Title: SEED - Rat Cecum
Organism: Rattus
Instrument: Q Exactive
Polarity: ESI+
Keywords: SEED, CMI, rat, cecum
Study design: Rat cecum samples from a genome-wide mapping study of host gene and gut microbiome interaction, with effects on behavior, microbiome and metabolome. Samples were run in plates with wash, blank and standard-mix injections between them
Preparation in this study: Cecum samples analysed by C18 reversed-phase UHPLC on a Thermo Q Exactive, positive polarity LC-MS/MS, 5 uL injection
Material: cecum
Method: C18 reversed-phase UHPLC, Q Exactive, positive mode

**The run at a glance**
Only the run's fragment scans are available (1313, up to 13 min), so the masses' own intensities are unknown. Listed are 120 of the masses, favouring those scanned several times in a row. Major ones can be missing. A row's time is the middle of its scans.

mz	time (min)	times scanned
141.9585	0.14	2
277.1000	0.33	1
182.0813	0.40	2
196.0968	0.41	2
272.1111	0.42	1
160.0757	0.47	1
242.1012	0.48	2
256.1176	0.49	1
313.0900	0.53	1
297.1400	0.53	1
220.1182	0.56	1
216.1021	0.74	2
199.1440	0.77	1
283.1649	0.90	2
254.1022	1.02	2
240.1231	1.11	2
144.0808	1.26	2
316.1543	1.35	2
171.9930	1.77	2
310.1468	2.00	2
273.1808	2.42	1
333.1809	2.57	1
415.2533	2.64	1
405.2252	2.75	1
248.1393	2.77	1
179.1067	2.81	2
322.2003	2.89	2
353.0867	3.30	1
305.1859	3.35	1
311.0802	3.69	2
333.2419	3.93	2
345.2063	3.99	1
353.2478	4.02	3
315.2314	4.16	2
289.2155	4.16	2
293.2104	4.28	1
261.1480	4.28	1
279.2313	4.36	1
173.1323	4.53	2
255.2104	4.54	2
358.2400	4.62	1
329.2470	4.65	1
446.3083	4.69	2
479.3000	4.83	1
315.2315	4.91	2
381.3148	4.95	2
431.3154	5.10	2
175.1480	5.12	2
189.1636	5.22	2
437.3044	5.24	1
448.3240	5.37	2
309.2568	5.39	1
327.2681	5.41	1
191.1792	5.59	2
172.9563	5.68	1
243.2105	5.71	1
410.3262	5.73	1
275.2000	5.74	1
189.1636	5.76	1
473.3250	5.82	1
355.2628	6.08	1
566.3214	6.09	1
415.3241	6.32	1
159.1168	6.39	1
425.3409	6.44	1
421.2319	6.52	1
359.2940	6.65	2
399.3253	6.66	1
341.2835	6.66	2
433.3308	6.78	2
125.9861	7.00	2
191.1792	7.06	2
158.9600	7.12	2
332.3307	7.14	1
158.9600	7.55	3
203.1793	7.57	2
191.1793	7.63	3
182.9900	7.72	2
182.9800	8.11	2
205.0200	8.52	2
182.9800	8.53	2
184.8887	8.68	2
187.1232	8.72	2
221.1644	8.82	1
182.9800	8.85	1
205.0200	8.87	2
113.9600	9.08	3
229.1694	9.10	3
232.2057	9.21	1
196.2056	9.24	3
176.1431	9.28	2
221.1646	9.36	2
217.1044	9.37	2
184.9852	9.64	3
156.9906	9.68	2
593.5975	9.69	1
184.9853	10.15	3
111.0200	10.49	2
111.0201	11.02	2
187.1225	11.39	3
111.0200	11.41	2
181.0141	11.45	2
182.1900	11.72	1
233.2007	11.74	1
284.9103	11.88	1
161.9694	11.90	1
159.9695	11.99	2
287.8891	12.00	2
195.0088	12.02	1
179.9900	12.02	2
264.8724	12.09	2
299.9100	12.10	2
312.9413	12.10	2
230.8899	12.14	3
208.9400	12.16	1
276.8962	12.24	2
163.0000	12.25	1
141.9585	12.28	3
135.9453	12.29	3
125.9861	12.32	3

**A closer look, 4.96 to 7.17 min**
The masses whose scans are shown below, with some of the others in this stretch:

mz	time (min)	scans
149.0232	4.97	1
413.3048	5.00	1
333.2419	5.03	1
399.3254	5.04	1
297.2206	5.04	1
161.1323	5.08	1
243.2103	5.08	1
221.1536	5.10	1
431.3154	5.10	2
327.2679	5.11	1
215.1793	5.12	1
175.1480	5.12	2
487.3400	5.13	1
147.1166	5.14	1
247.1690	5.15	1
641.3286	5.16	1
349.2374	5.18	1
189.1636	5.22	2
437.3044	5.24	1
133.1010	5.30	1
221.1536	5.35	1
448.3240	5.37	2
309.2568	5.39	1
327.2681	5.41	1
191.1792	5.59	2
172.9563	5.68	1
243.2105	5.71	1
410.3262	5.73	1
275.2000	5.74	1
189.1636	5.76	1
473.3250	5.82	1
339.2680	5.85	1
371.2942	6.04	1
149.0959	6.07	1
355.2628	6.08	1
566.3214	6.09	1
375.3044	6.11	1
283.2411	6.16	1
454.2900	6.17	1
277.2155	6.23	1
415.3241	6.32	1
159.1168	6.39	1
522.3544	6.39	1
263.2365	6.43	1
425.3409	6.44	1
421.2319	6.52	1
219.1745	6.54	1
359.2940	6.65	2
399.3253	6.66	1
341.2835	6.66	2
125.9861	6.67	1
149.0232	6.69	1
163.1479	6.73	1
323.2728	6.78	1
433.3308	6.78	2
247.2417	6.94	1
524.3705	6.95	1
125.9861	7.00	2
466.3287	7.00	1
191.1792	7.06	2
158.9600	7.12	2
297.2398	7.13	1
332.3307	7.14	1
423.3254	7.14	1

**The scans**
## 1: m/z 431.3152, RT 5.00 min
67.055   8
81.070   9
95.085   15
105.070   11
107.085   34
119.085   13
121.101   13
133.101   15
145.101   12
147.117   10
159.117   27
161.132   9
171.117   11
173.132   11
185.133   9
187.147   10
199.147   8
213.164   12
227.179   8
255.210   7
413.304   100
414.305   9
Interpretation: Composition C27H43O4+; not identified further. Estimated probability 1.00. Class: Steroids and steroid derivatives.
Peak formulas, by exact mass:
- 67.055 C5H7+
- 81.070 C6H9+
- 95.085 C7H11+
- 105.070 C8H9+
- 107.085 C8H11+
- 119.085 C9H11+
- 121.101 C9H13+
- 133.101 C10H13+
- 145.101 C11H13+
- 147.117 C11H15+
- 159.117 C12H15+
- 161.132 C12H17+
- 171.117 C13H15+
- 173.132 C13H17+
- 185.133 C14H17+
- 199.147 C15H19+
- 213.164 C16H21+
- 227.179 C17H23+
- 255.210 C19H27+
- 413.304 C27H41O3+

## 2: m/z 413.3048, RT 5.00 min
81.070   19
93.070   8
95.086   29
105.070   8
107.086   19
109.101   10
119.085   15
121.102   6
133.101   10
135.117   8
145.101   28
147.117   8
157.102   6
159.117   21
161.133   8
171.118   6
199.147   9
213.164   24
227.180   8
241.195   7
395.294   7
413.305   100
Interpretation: Composition C27H41O3+; not identified further. Estimated probability 1.00. Class: Steroids and steroid derivatives.
Peak formulas, by exact mass:
- 81.070 C6H9+
- 93.070 C7H9+
- 95.086 C7H11+
- 105.070 C8H9+
- 107.086 C8H11+
- 109.101 C8H13+
- 119.085 C9H11+
- 121.102 C9H13+
- 133.101 C10H13+
- 135.117 C10H15+
- 145.101 C11H13+
- 147.117 C11H15+
- 157.102 C12H13+
- 159.117 C12H15+
- 161.133 C12H17+
- 213.164 C16H21+
- 227.180 C17H23+
- 241.195 C18H25+
- 395.294 C27H39O2+
- 413.305 C27H41O3+ precursor

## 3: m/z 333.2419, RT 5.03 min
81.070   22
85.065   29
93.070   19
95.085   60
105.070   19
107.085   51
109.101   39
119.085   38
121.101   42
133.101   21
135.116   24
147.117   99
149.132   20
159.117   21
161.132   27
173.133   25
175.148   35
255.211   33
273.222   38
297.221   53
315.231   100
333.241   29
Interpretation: Likely formula C21H32O3 ([M+H]+, ion C21H33O3+). Estimated probability 0.87.
Peak formulas, by exact mass:
- 81.070 C6H9+
- 85.065 C5H9O+
- 93.070 C7H9+
- 95.085 C7H11+
- 105.070 C8H9+
- 107.085 C8H11+
- 109.101 C8H13+
- 119.085 C9H11+
- 121.101 C9H13+
- 133.101 C10H13+
- 135.116 C10H15+
- 147.117 C11H15+
- 149.132 C11H17+
- 159.117 C12H15+
- 161.132 C12H17+
- 173.133 C13H17+
- 175.148 C13H19+
- 255.211 C19H27+
- 273.222 C19H29O+
- 297.221 C21H29O+
- 315.231 C21H31O2+
- 333.241 C21H33O3+ precursor
Chance of each structure for C21H32O3 [M+H]+:
- Alfaxalone, CC(=O)C1CCC2C3CCC4CC(O)CCC4(C)C3C(=O)CC12C: 0.24
- CC(=O)C1CCC2C3CCC4CCC(O)CC4(C)C3C(=O)CC12C: 0.06
- CC(=O)C1CCC2C3CCC4CCCC(O)C4(C)C3C(=O)CC12C: 0.05
- CC(=O)C1CCC2C3CCC4CC(O)C(=O)CC4(C)C3CCC12C: 0.05
- CC(=O)C1CCC2(C)C(CCC3C4CCC(=O)OC4(C)CCC32)C1 (in silico): 0.03
- not listed: 0.57

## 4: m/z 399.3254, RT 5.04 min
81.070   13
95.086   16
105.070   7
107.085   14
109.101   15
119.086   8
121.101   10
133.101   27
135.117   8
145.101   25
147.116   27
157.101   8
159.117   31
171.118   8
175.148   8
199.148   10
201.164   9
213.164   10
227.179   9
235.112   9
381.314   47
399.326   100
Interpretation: Composition C27H43O2+; not identified further. Estimated probability 0.99. Class: Steroids and steroid derivatives.
Peak formulas, by exact mass:
- 81.070 C6H9+
- 95.086 C7H11+
- 105.070 C8H9+
- 107.085 C8H11+
- 109.101 C8H13+
- 119.086 C9H11+
- 121.101 C9H13+
- 133.101 C10H13+
- 135.117 C10H15+
- 145.101 C11H13+
- 147.116 C11H15+
- 157.101 C12H13+
- 159.117 C12H15+
- 175.148 C13H19+
- 199.148 C15H19+
- 201.164 C15H21+
- 213.164 C16H21+
- 227.179 C17H23+
- 381.314 C27H41O+
- 399.326 C27H43O2+ precursor

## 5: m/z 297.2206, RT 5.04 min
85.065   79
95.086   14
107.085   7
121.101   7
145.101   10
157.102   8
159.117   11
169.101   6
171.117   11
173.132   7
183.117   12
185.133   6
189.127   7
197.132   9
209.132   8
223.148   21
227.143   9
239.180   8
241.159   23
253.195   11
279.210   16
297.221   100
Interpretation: Appears at about the same time as scan 3, and the two masses fit one molecule, C21H32O3, as [M+H]+ there and [M+H-2H2O]+ here. That would make the ion C21H29O+.
Peak formulas, by exact mass:
- 85.065 C5H9O+
- 95.086 C7H11+
- 107.085 C8H11+
- 121.101 C9H13+
- 145.101 C11H13+
- 157.102 C12H13+
- 159.117 C12H15+
- 169.101 C13H13+
- 171.117 C13H15+
- 173.132 C13H17+
- 183.117 C14H15+
- 185.133 C14H17+
- 189.127 C13H17O+
- 197.132 C15H17+
- 209.132 C16H17+
- 223.148 C17H19+
- 227.143 C16H19O+
- 239.180 C18H23+
- 241.159 C17H21O+
- 253.195 C19H25+
- 279.210 C21H27+
- 297.221 C21H29O+ precursor

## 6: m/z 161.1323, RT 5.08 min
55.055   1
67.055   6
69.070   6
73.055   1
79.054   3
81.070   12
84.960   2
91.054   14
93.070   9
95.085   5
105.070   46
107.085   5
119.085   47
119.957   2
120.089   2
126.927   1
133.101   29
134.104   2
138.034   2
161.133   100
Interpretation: Composition C12H17+; not identified further. Estimated probability 0.99.
Peak formulas, by exact mass:
- 67.055 C5H7+
- 69.070 C5H9+
- 79.054 C6H7+
- 81.070 C6H9+
- 91.054 C7H7+
- 93.070 C7H9+
- 95.085 C7H11+
- 105.070 C8H9+
- 107.085 C8H11+
- 119.085 C9H11+
- 133.101 C10H13+
- 161.133 C12H17+ precursor

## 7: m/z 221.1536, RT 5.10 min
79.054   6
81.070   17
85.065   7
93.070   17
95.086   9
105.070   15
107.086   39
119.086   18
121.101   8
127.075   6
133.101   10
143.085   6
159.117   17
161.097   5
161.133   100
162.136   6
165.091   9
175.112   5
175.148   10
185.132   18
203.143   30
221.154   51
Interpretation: Composition C14H21O2+; not identified further. Estimated probability 1.00.
Peak formulas, by exact mass:
- 79.054 C6H7+
- 81.070 C6H9+
- 85.065 C5H9O+
- 93.070 C7H9+
- 95.086 C7H11+
- 105.070 C8H9+
- 107.086 C8H11+
- 119.086 C9H11+
- 121.101 C9H13+
- 127.075 C7H11O2+
- 133.101 C10H13+
- 143.085 C11H11+
- 159.117 C12H15+
- 161.097 C11H13O+
- 161.133 C12H17+
- 165.091 C10H13O2+
- 175.112 C12H15O+
- 175.148 C13H19+
- 185.132 C14H17+
- 203.143 C14H19O+
- 221.154 C14H21O2+ precursor

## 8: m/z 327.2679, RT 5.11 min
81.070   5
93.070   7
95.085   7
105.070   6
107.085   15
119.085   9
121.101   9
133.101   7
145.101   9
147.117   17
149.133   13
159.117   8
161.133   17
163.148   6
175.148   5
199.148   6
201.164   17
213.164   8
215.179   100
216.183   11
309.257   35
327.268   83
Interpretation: Composition C23H35O+; not identified further. Estimated probability 1.00. Class: Steroids and steroid derivatives.
Peak formulas, by exact mass:
- 81.070 C6H9+
- 93.070 C7H9+
- 95.085 C7H11+
- 105.070 C8H9+
- 107.085 C8H11+
- 119.085 C9H11+
- 121.101 C9H13+
- 133.101 C10H13+
- 145.101 C11H13+
- 147.117 C11H15+
- 149.133 C11H17+
- 159.117 C12H15+
- 161.133 C12H17+
- 163.148 C12H19+
- 175.148 C13H19+
- 199.148 C15H19+
- 201.164 C15H21+
- 213.164 C16H21+
- 215.179 C16H23+
- 309.257 C23H33+
- 327.268 C23H35O+ precursor
Chance of each structure for C23H34O [M+H]+:
- C=C1C=CCC23CCC4C(CCC5CC(O)CCC54C)C2CCC13: 0.07
- C#CC(C)C1CCC2C3CC=C4CC(O)CCC4(C)C3CCC12C: 0.06
- CC1CC(O)CC2CCC3=C4CCC5CCCCC5C4=CCC3C12: 0.03
- not listed: 0.84

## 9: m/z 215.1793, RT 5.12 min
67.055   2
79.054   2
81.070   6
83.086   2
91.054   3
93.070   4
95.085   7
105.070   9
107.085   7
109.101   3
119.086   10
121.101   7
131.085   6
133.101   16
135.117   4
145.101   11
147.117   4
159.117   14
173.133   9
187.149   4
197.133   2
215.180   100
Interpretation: Composition C16H23+; not identified further. Estimated probability 1.00.
Peak formulas, by exact mass:
- 67.055 C5H7+
- 79.054 C6H7+
- 81.070 C6H9+
- 83.086 C6H11+
- 91.054 C7H7+
- 93.070 C7H9+
- 95.085 C7H11+
- 105.070 C8H9+
- 107.085 C8H11+
- 109.101 C8H13+
- 119.086 C9H11+
- 121.101 C9H13+
- 131.085 C10H11+
- 133.101 C10H13+
- 135.117 C10H15+
- 145.101 C11H13+
- 147.117 C11H15+
- 159.117 C12H15+
- 173.133 C13H17+
- 187.149 C14H19+
- 215.180 C16H23+ precursor

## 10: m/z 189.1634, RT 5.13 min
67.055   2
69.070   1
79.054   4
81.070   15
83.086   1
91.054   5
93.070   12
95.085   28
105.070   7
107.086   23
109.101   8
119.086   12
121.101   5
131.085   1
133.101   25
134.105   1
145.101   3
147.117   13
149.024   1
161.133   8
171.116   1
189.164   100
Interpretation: Composition C14H21+; not identified further. Estimated probability 1.00.
Peak formulas, by exact mass:
- 67.055 C5H7+
- 79.054 C6H7+
- 81.070 C6H9+
- 83.086 C6H11+
- 91.054 C7H7+
- 93.070 C7H9+
- 95.085 C7H11+
- 105.070 C8H9+
- 107.086 C8H11+
- 109.101 C8H13+
- 119.086 C9H11+
- 121.101 C9H13+
- 133.101 C10H13+
- 145.101 C11H13+
- 147.117 C11H15+
- 161.133 C12H17+
- 189.164 C14H21+ precursor

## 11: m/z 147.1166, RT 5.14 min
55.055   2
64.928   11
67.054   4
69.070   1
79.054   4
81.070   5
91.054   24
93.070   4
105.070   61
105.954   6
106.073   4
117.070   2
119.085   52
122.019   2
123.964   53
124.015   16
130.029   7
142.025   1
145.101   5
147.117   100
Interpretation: Composition C11H15+; not identified further. Estimated probability 1.00.
Peak formulas, by exact mass:
- 67.054 C5H7+
- 79.054 C6H7+
- 81.070 C6H9+
- 91.054 C7H7+
- 93.070 C7H9+
- 105.070 C8H9+
- 119.085 C9H11+
- 147.117 C11H15+ precursor

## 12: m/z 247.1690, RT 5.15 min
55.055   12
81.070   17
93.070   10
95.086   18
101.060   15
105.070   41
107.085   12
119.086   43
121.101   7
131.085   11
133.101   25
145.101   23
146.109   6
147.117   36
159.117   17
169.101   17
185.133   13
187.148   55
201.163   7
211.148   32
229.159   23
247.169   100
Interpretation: Composition C16H23O2+; not identified further. Estimated probability 1.00.
Peak formulas, by exact mass:
- 55.055 C4H7+
- 81.070 C6H9+
- 93.070 C7H9+
- 95.086 C7H11+
- 101.060 C5H9O2+
- 105.070 C8H9+
- 107.085 C8H11+
- 119.086 C9H11+
- 121.101 C9H13+
- 131.085 C10H11+
- 133.101 C10H13+
- 145.101 C11H13+
- 146.109 C11H14+•
- 147.117 C11H15+
- 159.117 C12H15+
- 169.101 C13H13+
- 185.133 C14H17+
- 187.148 C14H19+
- 201.163 C15H21+
- 211.148 C16H19+
- 229.159 C16H21O+
- 247.169 C16H23O2+ precursor

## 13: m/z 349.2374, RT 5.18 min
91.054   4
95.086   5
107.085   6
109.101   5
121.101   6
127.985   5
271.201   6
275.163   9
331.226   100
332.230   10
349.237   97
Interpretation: Likely formula C21H32O4 ([M+H]+, ion C21H33O4+). Estimated probability 0.97. Class: Prenol lipids.
Peak formulas, by exact mass:
- 91.054 C7H7+
- 95.086 C7H11+
- 107.085 C8H11+
- 109.101 C8H13+
- 121.101 C9H13+
- 331.226 C21H31O3+
- 349.237 C21H33O4+ precursor
Chance of each structure for C21H32O4 [M+H]+:
- Alfadolone, CC12CC(=O)C3C(CCC4CC(O)CCC43C)C1CCC2C(=O)CO: 0.41
- CC(=O)C1(O)CCC2C3CCC4CC(O)CCC4(C)C3C(=O)CC21C: 0.06
- not listed: 0.53

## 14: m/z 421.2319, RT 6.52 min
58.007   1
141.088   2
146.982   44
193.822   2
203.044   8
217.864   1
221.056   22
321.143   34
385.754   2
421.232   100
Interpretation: Likely formula C18H39O7P ([M+Na]+, ion C18H39NaO7P+). Estimated probability 1.00. Class: Organic phosphoric acids and derivatives.
Peak formulas, by exact mass:
- 141.088 C6H14NaO2+
- 146.982 C2H5NaO4P+
- 203.044 C6H13NaO4P+
- 221.056 C6H15NaO5P+
- 321.143 C12H27NaO6P+
- 421.232 C18H39NaO7P+ precursor
Chance of each structure for C18H39O7P [M+Na]+:
- Tri(butoxyethyl)phosphate, CCCCOCCOP(=O)(OCCOCCCC)OCCOCCCC: 0.17
- not listed: 0.83

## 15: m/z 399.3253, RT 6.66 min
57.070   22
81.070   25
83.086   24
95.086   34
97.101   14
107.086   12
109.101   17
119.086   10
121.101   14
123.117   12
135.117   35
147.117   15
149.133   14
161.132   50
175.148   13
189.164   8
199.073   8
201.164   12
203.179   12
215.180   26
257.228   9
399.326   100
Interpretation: Composition C27H43O2+; not identified further. Estimated probability 1.00. Class: Steroids and steroid derivatives.
Peak formulas, by exact mass:
- 57.070 C4H9+
- 81.070 C6H9+
- 83.086 C6H11+
- 95.086 C7H11+
- 97.101 C7H13+
- 107.086 C8H11+
- 109.101 C8H13+
- 119.086 C9H11+
- 121.101 C9H13+
- 123.117 C9H15+
- 135.117 C10H15+
- 147.117 C11H15+
- 149.133 C11H17+
- 161.132 C12H17+
- 175.148 C13H19+
- 189.164 C14H21+
- 201.164 C15H21+
- 203.179 C15H23+
- 215.180 C16H23+
- 399.326 C27H43O2+ precursor
Chance of each structure:
- 3-hydroxy-5-cholestenoic acid, CC(CCCC(C)C1CCC2C3CC=C4CC(O)CCC4(C)C3CCC12C)C(=O)O as [M+H-H2O]+: 0.07
- 3beta,7beta-Dihydroxy-5beta-cholestan-26-oic acid, CC(CCCC(C)C1CCC2C3C(O)CC4CC(O)CCC4(C)C3CCC12C)C(=O)O as [M+H-2H2O]+: 0.06
- not listed: 0.87

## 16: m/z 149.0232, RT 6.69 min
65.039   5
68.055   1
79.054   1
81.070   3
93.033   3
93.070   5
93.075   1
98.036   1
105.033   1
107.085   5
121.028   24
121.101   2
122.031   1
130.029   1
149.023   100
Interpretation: Composition C8H5O3+; not identified further. Estimated probability 1.00.
Peak formulas, by exact mass:
- 65.039 C5H5+
- 93.033 C6H5O+
- 121.028 C7H5O2+
- 149.023 C8H5O3+ precursor

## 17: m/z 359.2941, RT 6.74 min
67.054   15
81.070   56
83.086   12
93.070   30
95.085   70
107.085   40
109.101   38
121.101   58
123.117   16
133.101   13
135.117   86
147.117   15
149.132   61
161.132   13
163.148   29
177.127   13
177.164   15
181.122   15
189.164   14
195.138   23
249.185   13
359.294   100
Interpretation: Level 2: Lithocholic acid | C24H40O3 | [M+H-H2O]+ | CC(CCC(=O)O)C1CCC2C3CCC4CC(O)CCC4(C)C3CCC12C Regioisomers cannot be ruled out by MS2. (Lipids and lipid-like molecules / Steroids and steroid derivatives).
Peak formulas, by exact mass:
- 67.054 C5H7+
- 81.070 C6H9+
- 83.086 C6H11+
- 93.070 C7H9+
- 95.085 C7H11+
- 107.085 C8H11+
- 109.101 C8H13+
- 121.101 C9H13+
- 123.117 C9H15+
- 133.101 C10H13+
- 135.117 C10H15+
- 147.117 C11H15+
- 149.132 C11H17+
- 161.132 C12H17+
- 163.148 C12H19+
- 177.127 C12H17O+
- 177.164 C13H21+
- 181.122 C11H17O2+
- 189.164 C14H21+
- 195.138 C12H19O2+
- 249.185 C16H25O2+
- 359.294 C24H39O2+ precursor

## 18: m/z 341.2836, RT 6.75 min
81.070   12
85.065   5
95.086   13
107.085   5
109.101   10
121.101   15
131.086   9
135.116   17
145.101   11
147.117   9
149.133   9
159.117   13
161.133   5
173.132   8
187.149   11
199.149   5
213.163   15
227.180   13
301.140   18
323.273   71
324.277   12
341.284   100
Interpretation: Composition C24H37O+; not identified further. Estimated probability 1.00. Class: Steroids and steroid derivatives.
Peak formulas, by exact mass:
- 81.070 C6H9+
- 85.065 C5H9O+
- 95.086 C7H11+
- 107.085 C8H11+
- 109.101 C8H13+
- 121.101 C9H13+
- 131.086 C10H11+
- 135.116 C10H15+
- 145.101 C11H13+
- 147.117 C11H15+
- 149.133 C11H17+
- 159.117 C12H15+
- 161.133 C12H17+
- 173.132 C13H17+
- 187.149 C14H19+
- 199.149 C15H19+
- 227.180 C17H23+
- 323.273 C24H35+
- 341.284 C24H37O+ precursor
Chance of each structure:
- CC(CCC=O)C1CCC2C3CCC4CC(O)CCC4(C)C3=CCC12C as [M+H-H2O]+: 0.04
- CC(=O)CCCC1CCC2C3CC=C4CC(O)CCC4(C)C3CCC12C as [M+H-H2O]+: 0.03
- Lithocholic acid, CC(CCC(=O)O)C1CCC2C3CCC4CC(O)CCC4(C)C3CCC12C as [M+H-2H2O]+: 0.03
- not listed: 0.90

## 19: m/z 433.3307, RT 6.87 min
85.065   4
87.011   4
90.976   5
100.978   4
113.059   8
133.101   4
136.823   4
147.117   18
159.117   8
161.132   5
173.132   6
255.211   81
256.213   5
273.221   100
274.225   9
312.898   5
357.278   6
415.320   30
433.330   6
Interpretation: Composition C27H45O4+; not identified further. Estimated probability 1.00.
Peak formulas, by exact mass:
- 113.059 C6H9O2+
- 133.101 C10H13+
- 147.117 C11H15+
- 159.117 C12H15+
- 161.132 C12H17+
- 173.132 C13H17+
- 255.211 C19H27+
- 273.221 C19H29O+
- 357.278 C24H37O2+
- 415.320 C27H43O3+
- 433.330 C27H45O4+ precursor

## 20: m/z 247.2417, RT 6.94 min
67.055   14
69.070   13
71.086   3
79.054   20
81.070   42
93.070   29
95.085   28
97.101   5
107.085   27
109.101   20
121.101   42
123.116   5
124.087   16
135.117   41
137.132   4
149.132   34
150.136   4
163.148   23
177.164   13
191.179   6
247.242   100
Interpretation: Composition C18H31+; not identified further. Estimated probability 1.00.
Peak formulas, by exact mass:
- 67.055 C5H7+
- 69.070 C5H9+
- 71.086 C5H11+
- 79.054 C6H7+
- 81.070 C6H9+
- 93.070 C7H9+
- 95.085 C7H11+
- 97.101 C7H13+
- 107.085 C8H11+
- 109.101 C8H13+
- 121.101 C9H13+
- 123.116 C9H15+
- 135.117 C10H15+
- 137.132 C10H17+
- 149.132 C11H17+
- 163.148 C12H19+
- 177.164 C13H21+
- 191.179 C14H23+
- 247.242 C18H31+ precursor

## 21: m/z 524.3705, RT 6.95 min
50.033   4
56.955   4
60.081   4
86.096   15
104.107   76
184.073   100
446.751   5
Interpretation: Lipid: LPC 18:0 (C26H54NO7P, [M+H]+). Branching and the place of the chain on the backbone are not determined.
Peak formulas, by exact mass:
- 60.081 C3H10N+
- 86.096 C5H12N+
- 104.107 C5H14NO+
- 184.073 C5H15NO4P+

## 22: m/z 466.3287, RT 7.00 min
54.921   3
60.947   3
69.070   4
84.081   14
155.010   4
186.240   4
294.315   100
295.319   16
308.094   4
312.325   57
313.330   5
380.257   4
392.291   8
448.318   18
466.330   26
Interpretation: Likely formula C23H48NO6P ([M+H]+, ion C23H49NO6P+). Estimated probability 0.96. Class: Glycerophospholipids.
Peak formulas, by exact mass:
- 69.070 C5H9+
- 84.081 C5H10N+
- 155.010 C3H8O5P+
- 294.315 C20H40N+
- 312.325 C20H42NO+
- 392.291 C20H43NO4P+
- 448.318 C23H47NO5P+
- 466.330 C23H49NO6P+ precursor
Chance of each structure for C23H48NO6P [M+H]+:
- CCCCCCCCC=CCCCCCCCCNCCOP(=O)(O)OCC(O)CO (in silico): 0.09
- not listed: 0.91

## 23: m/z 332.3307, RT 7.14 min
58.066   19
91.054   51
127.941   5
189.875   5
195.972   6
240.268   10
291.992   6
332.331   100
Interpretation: Benzyl-dimethyl-tetradecylammonium, CCCCCCCCCCCCCC[N+](C)(C)Cc1ccccc1 or a close isomer (C23H42N, [M]+). Estimated probability 0.93. Class: Benzene and substituted derivatives.
Peak formulas, by exact mass:
- 58.066 C3H8N+
- 91.054 C7H7+
- 240.268 C16H34N+
- 332.331 C23H42N+ precursor

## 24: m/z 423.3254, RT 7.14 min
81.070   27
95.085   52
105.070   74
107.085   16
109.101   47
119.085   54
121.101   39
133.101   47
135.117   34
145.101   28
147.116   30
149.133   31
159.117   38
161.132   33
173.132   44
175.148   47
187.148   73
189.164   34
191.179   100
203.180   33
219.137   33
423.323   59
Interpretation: Composition C29H43O2+; not identified further. Estimated probability 1.00.
Peak formulas, by exact mass:
- 81.070 C6H9+
- 95.085 C7H11+
- 105.070 C8H9+
- 107.085 C8H11+
- 109.101 C8H13+
- 119.085 C9H11+
- 121.101 C9H13+
- 133.101 C10H13+
- 135.117 C10H15+
- 145.101 C11H13+
- 147.116 C11H15+
- 149.133 C11H17+
- 159.117 C12H15+
- 161.132 C12H17+
- 173.132 C13H17+
- 175.148 C13H19+
- 187.148 C14H19+
- 189.164 C14H21+
- 191.179 C14H23+
- 203.180 C15H23+
- 219.137 C14H19O2+
- 423.323 C29H43O2+ precursor

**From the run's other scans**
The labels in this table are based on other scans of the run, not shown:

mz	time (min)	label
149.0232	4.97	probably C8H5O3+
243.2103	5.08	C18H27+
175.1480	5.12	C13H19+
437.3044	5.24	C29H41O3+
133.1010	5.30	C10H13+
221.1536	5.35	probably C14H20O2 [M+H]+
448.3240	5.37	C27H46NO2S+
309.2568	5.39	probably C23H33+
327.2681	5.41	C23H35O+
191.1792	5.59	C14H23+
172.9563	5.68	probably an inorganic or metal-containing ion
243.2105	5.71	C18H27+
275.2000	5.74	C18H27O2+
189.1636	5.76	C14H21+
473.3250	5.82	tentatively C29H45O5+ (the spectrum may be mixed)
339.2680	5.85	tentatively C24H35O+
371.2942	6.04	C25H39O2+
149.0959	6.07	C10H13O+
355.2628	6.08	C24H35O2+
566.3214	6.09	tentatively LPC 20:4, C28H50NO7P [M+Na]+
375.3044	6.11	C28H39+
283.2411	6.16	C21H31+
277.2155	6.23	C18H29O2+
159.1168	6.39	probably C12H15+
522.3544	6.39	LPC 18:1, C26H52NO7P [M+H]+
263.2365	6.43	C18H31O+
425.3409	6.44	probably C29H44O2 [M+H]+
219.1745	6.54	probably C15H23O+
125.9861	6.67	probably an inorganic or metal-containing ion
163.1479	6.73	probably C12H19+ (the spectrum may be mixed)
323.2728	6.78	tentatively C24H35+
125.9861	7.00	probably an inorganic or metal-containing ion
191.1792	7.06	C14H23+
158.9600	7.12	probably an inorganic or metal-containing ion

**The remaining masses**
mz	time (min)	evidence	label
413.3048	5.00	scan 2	C27H41O3+
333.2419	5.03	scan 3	probably C21H32O3 [M+H]+
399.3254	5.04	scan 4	C27H43O2+
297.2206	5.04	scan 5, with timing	probably [M+H-2H2O]+ of the molecule that gives 333.2419 (C21H32O3)
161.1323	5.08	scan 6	C12H17+
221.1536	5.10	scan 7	C14H21O2+
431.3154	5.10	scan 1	C27H43O4+
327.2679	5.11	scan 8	C23H35O+
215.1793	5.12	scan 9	C16H23+
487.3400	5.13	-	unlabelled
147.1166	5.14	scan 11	C11H15+
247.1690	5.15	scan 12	C16H23O2+
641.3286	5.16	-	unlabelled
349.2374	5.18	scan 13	probably C21H32O4 [M+H]+
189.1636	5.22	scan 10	C14H21+
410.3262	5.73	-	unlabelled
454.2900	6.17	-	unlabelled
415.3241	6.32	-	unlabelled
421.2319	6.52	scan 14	probably C18H39O7P [M+Na]+
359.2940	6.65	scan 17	putatively Lithocholic acid, C24H40O3 [M+H-H2O]+
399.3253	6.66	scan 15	C27H43O2+
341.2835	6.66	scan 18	C24H37O+
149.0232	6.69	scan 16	C8H5O3+
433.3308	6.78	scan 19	C27H45O4+
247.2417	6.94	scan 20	C18H31+
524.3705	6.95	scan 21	LPC 18:0, C26H54NO7P [M+H]+
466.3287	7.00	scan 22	probably C23H48NO6P [M+H]+
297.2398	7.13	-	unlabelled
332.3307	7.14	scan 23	Benzyl-dimethyl-tetradecylammonium or an isomer, C23H42N [M]+, usually a lab contaminant
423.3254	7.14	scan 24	C29H43O2+

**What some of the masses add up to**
- At 5.03 min, 2 masses probably come from one molecule, C21H32O3: 333.2419 [M+H]+ and 297.2206 [M+H-2H2O]+.